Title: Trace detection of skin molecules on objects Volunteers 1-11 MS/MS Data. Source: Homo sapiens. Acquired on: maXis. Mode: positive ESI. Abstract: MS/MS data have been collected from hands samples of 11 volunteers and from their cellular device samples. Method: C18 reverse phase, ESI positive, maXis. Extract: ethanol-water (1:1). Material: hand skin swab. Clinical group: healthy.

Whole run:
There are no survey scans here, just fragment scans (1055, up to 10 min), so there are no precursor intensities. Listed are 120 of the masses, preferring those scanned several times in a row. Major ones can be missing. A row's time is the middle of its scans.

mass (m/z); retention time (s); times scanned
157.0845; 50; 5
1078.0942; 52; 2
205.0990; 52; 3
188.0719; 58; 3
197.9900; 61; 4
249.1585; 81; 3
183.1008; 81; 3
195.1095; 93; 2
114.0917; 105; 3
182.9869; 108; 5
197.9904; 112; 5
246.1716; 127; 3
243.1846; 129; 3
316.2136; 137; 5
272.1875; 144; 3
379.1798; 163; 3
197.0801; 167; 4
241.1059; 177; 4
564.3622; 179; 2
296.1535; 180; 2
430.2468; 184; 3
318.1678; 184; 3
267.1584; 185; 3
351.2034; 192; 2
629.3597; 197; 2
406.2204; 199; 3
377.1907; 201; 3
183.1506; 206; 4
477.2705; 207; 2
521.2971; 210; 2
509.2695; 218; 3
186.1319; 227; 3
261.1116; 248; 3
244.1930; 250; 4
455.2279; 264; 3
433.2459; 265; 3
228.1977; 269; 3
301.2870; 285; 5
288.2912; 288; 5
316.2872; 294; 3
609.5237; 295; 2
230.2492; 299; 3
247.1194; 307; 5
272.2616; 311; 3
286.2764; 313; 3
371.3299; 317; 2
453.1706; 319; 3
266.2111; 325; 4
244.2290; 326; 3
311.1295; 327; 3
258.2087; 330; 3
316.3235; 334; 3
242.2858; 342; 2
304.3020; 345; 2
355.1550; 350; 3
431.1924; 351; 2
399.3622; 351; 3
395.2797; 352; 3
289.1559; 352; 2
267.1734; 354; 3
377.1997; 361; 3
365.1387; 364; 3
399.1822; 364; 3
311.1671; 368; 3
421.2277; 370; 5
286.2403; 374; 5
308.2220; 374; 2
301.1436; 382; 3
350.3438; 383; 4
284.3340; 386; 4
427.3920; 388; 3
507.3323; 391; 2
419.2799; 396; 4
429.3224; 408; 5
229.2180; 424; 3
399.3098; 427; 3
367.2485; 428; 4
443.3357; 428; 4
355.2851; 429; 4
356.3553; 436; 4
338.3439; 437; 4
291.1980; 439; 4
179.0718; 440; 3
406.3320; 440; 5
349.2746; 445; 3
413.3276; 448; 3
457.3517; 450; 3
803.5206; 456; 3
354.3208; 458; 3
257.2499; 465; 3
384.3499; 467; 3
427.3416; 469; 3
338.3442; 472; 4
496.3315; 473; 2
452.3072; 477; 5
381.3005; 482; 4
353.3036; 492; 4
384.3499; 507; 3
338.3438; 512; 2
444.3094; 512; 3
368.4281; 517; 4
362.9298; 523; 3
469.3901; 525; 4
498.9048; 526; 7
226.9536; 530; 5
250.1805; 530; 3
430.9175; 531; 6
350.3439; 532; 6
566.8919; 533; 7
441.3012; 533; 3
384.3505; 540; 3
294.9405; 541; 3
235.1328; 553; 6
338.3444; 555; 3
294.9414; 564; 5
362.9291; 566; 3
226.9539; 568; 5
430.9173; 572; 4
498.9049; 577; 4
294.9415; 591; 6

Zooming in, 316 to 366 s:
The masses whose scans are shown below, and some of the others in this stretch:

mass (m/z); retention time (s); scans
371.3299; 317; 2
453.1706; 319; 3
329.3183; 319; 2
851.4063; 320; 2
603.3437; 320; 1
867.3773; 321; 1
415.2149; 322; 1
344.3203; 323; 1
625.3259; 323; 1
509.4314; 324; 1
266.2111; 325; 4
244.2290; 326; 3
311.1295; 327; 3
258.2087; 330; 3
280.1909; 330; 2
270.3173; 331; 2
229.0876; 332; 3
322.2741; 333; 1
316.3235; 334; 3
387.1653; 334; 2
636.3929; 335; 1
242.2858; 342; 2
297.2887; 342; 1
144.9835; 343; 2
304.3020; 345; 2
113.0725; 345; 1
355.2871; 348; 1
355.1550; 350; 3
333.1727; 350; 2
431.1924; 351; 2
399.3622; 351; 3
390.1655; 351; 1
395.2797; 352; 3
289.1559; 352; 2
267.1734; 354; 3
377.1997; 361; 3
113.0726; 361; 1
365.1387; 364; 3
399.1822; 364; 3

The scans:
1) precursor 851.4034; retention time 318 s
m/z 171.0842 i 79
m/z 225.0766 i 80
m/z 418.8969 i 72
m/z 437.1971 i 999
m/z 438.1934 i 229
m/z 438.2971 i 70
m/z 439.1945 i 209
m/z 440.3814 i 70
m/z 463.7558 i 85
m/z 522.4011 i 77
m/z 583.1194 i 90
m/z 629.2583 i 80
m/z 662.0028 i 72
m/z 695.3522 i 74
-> Ion formula probably C48H60NaO12+. This ion alone may not settle the call. Estimated probability 0.61.
Peaks:
225.0766 C11H13O5+
438.1934 C31H27NaO+•
583.1194 C30H24NaO11+
695.3522 C41H52NaO8+

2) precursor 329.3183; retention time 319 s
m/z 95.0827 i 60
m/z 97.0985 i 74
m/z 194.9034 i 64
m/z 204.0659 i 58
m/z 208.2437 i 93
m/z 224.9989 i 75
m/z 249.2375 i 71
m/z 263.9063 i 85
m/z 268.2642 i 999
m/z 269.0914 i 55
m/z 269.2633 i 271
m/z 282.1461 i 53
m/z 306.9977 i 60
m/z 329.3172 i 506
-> Composition C19H41N2O2+; not identified further. This scan alone may not settle the call. Estimated probability 0.94.
Ranked candidates for C19H40N2O2 [M+H]+:
12% N,N-dimethyl-3-(tetradecanoylamino)propan-1-amine oxide, CCCCCCCCCCCCCC(=O)NCCC[N+](C)(C)[O-]
3% 6-(2-hydroxyethylamino)-N-undecylhexanamide, CCCCCCCCCCCNC(=O)CCCCCNCCO
85% not listed
Peaks:
268.2642 C17H34NO+ loss of C2H7NO
329.3172 C19H41N2O2+ (precursor)

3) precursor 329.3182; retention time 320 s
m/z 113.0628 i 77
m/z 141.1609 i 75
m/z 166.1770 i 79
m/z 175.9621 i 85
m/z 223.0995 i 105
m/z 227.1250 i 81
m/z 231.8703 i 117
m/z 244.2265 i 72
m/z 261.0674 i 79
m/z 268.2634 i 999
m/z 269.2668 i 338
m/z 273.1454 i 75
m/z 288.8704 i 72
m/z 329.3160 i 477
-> Ion formula probably C19H41N2O2+. Estimated probability 0.55.
Ranked candidates for C19H40N2O2 [M+H]+:
17% N,N-dimethyl-3-(tetradecanoylamino)propan-1-amine oxide, CCCCCCCCCCCCCC(=O)NCCC[N+](C)(C)[O-]
83% not listed
Peaks:
244.2265 C14H30NO2+ loss of C5H11N
268.2634 C17H34NO+ loss of C2H7NO
329.3160 C19H41N2O2+ (precursor)

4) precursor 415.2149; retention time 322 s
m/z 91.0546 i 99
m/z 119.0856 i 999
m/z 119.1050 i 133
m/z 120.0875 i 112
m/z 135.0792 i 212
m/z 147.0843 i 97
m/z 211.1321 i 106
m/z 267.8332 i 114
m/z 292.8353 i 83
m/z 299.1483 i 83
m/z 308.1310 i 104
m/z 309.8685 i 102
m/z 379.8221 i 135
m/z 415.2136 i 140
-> Ion formula probably C24H31O6+. Estimated probability 0.81.
Peaks:
91.0546 C7H7+
119.0856 C9H11+
135.0792 C9H11O+
211.1321 C12H19O3+
299.1483 C15H23O6+
415.2136 C24H31O6+ (precursor)

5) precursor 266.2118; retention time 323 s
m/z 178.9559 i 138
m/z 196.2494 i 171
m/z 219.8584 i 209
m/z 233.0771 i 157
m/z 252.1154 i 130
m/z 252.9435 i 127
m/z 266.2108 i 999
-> Composition C14H29NNaO2+; not identified further. This ion alone may not settle the call.

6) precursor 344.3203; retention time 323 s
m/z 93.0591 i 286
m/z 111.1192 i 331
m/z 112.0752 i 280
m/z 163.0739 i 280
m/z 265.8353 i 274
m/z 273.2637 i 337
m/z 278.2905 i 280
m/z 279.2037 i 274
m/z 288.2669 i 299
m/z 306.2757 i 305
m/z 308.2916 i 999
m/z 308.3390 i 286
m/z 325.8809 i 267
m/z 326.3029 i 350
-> Ion formula probably C20H42NO3+. This scan alone may not settle the call. Much of the strong signal is not assigned to this ion.

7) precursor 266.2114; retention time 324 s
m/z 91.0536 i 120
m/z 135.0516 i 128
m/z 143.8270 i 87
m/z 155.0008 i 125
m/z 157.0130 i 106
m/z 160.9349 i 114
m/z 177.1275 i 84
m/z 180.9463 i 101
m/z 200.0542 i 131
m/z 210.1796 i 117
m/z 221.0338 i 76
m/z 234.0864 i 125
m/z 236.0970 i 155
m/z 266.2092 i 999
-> Ion formula probably C14H29NNaO2+. This ion alone may not settle the call.

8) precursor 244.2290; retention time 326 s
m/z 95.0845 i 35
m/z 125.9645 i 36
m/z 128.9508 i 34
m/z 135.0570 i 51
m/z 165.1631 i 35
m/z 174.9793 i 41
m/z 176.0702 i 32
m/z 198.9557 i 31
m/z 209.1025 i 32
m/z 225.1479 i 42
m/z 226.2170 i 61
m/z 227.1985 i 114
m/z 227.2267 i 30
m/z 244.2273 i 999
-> Likely formula C14H29NO2 ([M+H]+, ion C14H30NO2+).

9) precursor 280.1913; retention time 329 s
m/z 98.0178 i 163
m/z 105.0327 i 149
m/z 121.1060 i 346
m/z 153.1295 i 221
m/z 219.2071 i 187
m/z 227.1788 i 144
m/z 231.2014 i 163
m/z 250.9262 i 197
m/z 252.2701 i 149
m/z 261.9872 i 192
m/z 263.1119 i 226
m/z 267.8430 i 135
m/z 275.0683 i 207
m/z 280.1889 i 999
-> Composition C14H27NNaO3+; not identified further. This ion alone may not settle the call. Much of the strong signal is not assigned to this ion.

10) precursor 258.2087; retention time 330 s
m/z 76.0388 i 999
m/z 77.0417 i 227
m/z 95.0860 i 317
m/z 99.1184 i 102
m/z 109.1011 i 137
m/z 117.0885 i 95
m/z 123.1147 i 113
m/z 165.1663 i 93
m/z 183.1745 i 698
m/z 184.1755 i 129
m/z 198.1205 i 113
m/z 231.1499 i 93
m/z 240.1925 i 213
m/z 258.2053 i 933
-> [M+H]+ of C14H27NO3; a weak lead is N-Lauroylglycine, CCCCCCCCCCCC(=O)NCC(=O)O or something close to it. This scan alone may not settle the call. Estimated probability 0.56.
Ranked candidates for C14H27NO3 [M+H]+:
36% N-Lauroylglycine, CCCCCCCCCCCC(=O)NCC(=O)O
64% not listed
Peaks:
76.0388 C2H6NO2+
95.0860 C7H11+
109.1011 C8H13+
183.1745 C12H23O+ loss of C2H5NO2
258.2053 C14H28NO3+ (precursor)

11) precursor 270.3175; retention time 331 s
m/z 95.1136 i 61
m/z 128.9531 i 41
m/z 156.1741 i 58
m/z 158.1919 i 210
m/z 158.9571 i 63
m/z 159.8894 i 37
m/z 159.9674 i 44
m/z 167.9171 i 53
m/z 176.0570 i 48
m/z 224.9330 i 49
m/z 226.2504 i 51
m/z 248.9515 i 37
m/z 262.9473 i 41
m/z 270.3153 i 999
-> Ion formula probably C18H40N+.

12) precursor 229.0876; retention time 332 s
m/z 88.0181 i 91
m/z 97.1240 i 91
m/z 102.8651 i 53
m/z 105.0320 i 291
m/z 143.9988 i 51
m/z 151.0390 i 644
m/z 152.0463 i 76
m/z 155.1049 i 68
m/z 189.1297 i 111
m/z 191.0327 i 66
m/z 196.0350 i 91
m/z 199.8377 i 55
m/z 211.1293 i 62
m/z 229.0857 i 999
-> [M+H]+ of C14H12O3; a weak lead is oxybenzone, COc1ccc(C(=O)c2ccccc2)c(O)c1 or something close to it.

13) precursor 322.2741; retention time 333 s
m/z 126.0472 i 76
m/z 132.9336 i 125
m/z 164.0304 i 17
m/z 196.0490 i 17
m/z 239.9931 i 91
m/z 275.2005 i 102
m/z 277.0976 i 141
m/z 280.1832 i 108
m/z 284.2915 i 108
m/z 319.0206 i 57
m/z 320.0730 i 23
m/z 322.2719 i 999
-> Ion formula probably C18H37NNaO2+. This ion alone may not settle the call.

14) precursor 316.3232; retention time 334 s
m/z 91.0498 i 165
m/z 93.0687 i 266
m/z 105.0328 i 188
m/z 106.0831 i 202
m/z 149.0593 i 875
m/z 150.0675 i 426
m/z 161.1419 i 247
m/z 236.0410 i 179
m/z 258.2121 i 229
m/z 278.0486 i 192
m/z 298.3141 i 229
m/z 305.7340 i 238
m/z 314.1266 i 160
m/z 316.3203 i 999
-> Ion formula probably C19H42NO2+.

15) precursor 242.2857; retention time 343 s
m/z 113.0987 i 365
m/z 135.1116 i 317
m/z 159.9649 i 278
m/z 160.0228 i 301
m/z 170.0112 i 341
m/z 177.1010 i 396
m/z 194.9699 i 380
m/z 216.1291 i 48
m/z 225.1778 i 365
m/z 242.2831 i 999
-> Ion formula probably C16H36N+.

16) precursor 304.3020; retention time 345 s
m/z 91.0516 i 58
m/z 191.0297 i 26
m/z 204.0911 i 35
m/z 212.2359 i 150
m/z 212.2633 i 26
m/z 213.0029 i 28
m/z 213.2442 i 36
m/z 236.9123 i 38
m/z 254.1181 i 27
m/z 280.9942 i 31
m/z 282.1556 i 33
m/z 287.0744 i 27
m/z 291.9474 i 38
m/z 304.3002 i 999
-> Composition C21H38N+; not identified further.

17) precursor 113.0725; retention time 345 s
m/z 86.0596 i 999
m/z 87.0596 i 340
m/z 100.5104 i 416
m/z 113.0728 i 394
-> Likely formula C5H8N2O ([M+H]+, ion C5H9N2O+). Estimated probability 0.87.
Peaks:
86.0596 C4H8NO+ loss of HCN

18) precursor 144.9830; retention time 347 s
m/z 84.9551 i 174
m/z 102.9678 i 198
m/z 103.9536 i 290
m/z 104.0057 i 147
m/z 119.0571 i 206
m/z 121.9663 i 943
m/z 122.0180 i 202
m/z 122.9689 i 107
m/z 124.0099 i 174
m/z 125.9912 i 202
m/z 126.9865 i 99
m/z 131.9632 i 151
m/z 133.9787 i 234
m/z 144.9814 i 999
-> Probably not a sample metabolite as such: iron adduct ion, FeC3H7NO2+. This scan alone may not settle the call. Estimated probability 0.93.

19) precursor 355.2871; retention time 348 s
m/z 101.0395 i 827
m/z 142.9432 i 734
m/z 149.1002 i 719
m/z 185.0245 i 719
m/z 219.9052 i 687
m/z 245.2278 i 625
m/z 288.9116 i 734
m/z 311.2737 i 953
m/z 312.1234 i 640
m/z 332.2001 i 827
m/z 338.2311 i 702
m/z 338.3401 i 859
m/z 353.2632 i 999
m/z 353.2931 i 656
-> Ion formula probably C21H39O4+. Much of the strong signal is not assigned to this ion.

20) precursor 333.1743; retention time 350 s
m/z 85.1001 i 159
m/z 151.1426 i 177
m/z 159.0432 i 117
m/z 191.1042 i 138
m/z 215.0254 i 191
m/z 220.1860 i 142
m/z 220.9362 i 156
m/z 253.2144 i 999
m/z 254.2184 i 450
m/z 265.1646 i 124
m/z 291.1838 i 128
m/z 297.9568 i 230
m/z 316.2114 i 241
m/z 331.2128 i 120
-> Ion formula probably C14H30NaO5S+. This scan alone may not settle the call. Much of the strong signal is not assigned to this ion.

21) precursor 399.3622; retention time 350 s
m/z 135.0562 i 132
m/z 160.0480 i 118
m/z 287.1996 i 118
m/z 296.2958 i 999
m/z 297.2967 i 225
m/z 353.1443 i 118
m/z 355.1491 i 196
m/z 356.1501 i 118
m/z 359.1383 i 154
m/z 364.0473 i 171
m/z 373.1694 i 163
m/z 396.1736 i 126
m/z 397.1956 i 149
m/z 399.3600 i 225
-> Likely formula C23H46N2O3 ([M+H]+, ion C23H47N2O3+). Much of the strong signal is not assigned to this ion.

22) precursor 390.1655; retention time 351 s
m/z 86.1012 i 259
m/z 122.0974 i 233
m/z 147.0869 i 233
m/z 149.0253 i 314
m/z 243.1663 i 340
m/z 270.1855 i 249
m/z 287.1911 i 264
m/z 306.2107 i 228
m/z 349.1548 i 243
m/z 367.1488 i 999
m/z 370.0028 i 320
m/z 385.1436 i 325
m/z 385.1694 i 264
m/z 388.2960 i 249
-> Unknown.

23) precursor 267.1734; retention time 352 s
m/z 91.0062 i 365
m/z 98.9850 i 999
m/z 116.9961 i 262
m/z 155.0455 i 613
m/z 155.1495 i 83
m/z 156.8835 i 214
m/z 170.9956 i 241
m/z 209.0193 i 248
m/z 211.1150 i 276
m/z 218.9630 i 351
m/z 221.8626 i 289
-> [M+H]+ of C12H27O4P; a weak lead is Tributyl phosphate, CCCCOP(=O)(OCCCC)OCCCC or something close to it. Much of the strong signal is not assigned to this ion.

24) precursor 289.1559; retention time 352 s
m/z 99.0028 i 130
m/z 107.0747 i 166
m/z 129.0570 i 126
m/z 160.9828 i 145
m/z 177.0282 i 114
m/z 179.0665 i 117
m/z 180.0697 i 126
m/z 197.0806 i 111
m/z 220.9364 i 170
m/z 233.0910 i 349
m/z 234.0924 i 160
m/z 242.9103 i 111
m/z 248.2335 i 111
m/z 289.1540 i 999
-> Elutes with scan 23, and the two masses fit one molecule, C12H27O4P, as [M+H]+ there and [M+Na]+ here. So this ion is probably C12H27NaO4P+.

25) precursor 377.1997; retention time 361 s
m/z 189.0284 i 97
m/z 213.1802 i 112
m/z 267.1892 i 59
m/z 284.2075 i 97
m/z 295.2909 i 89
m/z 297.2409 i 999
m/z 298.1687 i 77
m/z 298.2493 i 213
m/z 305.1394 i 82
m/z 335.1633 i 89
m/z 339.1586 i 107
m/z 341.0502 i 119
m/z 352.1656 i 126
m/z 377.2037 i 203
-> Likely formula C16H34O6S ([M+Na]+, ion C16H34NaO6S+). This scan alone may not settle the call. Estimated probability 0.76.
Ranked candidates for C16H34O6S [M+Na]+:
33% 2-(2-dodecoxyethoxy)ethyl hydrogen sulfate, CCCCCCCCCCCCOCCOCCOS(=O)(=O)O
67% not listed
Peaks:
297.2409 C16H34NaO3+ loss of SO3

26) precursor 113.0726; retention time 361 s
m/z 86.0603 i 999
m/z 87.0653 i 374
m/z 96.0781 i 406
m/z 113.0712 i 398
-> Likely formula C5H8N2O ([M+H]+, ion C5H9N2O+). This scan alone may not settle the call. Estimated probability 0.75.
Ranked candidates for C5H8N2O [M+H]+:
12% morpholine-3-carbonitrile, N#CC1COCCN1
88% not listed
Peaks:
86.0603 C4H8NO+ loss of HCN
113.0712 C5H9N2O+ (precursor)

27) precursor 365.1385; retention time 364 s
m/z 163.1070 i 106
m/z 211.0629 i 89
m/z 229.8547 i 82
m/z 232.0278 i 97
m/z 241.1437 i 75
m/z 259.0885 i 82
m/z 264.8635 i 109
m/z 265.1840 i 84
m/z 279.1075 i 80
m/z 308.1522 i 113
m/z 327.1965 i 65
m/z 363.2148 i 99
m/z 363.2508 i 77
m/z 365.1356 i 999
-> Ion formula probably C20H22NaO5+. This ion alone may not settle the call.

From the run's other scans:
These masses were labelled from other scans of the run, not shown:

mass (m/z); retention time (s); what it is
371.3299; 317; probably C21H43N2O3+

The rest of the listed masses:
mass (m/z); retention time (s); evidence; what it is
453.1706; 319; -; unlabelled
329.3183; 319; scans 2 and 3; probably C19H41N2O2+
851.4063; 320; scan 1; tentatively C48H60NaO12+
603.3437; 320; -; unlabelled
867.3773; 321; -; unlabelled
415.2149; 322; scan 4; tentatively C24H31O6+
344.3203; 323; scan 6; tentatively C20H42NO3+ (the spectrum may be mixed)
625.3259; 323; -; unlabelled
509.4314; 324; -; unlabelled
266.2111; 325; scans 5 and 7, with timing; probably [M+Na]+ of the molecule that gives 244.2290 (C14H29NO2)
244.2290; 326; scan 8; probably C14H29NO2 [M+H]+
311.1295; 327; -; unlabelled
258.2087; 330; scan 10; tentatively N-Lauroylglycine or an isomer, C14H27NO3 [M+H]+
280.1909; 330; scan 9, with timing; probably [M+Na]+ of the molecule that gives 258.2087 (tentatively N-Lauroylglycine or an isomer)
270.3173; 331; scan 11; tentatively C18H40N+
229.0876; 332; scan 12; tentatively oxybenzone or an isomer, C14H12O3 [M+H]+
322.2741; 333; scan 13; tentatively C18H37NNaO2+
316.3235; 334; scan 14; tentatively C19H42NO2+
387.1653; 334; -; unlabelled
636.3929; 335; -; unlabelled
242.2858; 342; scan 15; tentatively C16H36N+
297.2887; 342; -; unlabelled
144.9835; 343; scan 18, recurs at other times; probably an iron adduct ion (perhaps background, or a peak's tail)
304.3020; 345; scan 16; probably C21H38N+
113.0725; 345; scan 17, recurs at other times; probably C5H8N2O [M+H]+ (perhaps background, or a peak's tail)
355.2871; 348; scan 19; tentatively C21H39O4+ (the spectrum may be mixed)
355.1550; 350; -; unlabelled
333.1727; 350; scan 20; tentatively C14H30NaO5S+ (the spectrum may be mixed)
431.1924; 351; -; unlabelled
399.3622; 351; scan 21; probably C23H46N2O3 [M+H]+ (the spectrum may be mixed)
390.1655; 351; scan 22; unlabelled
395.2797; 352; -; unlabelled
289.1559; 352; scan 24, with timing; probably [M+Na]+ of the molecule that gives 267.1734 (tentatively Tributyl phosphate or an isomer), usually a lab contaminant
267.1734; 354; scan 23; tentatively Tributyl phosphate or an isomer, C12H27O4P [M+H]+ (the spectrum may be mixed), usually a lab contaminant
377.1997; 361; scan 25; probably C16H34O6S [M+Na]+
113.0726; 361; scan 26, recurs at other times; probably C5H8N2O [M+H]+ (perhaps background, or a peak's tail)
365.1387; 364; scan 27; tentatively C20H22NaO5+
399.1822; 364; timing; probably [M+2Na-H]+ of the molecule that gives 377.1997 (C16H34O6S)

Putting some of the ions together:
- At 326 s, 2 masses probably come from one molecule, C14H29NO2: 244.2290 [M+H]+ and 266.2111 [M+Na]+.
- At 330 s, 2 masses probably come from one molecule, tentatively N-Lauroylglycine or an isomer (C14H27NO3): 258.2087 [M+H]+ and 280.1909 [M+Na]+.
- At 354 s, 2 masses probably come from one molecule, tentatively Tributyl phosphate or an isomer (C12H27O4P), usually a lab contaminant: 267.1734 [M+H]+ and 289.1559 [M+Na]+.
- At 361 s, 2 masses probably come from one molecule, C16H34O6S: 377.1997 [M+Na]+ and 399.1822 [M+2Na-H]+.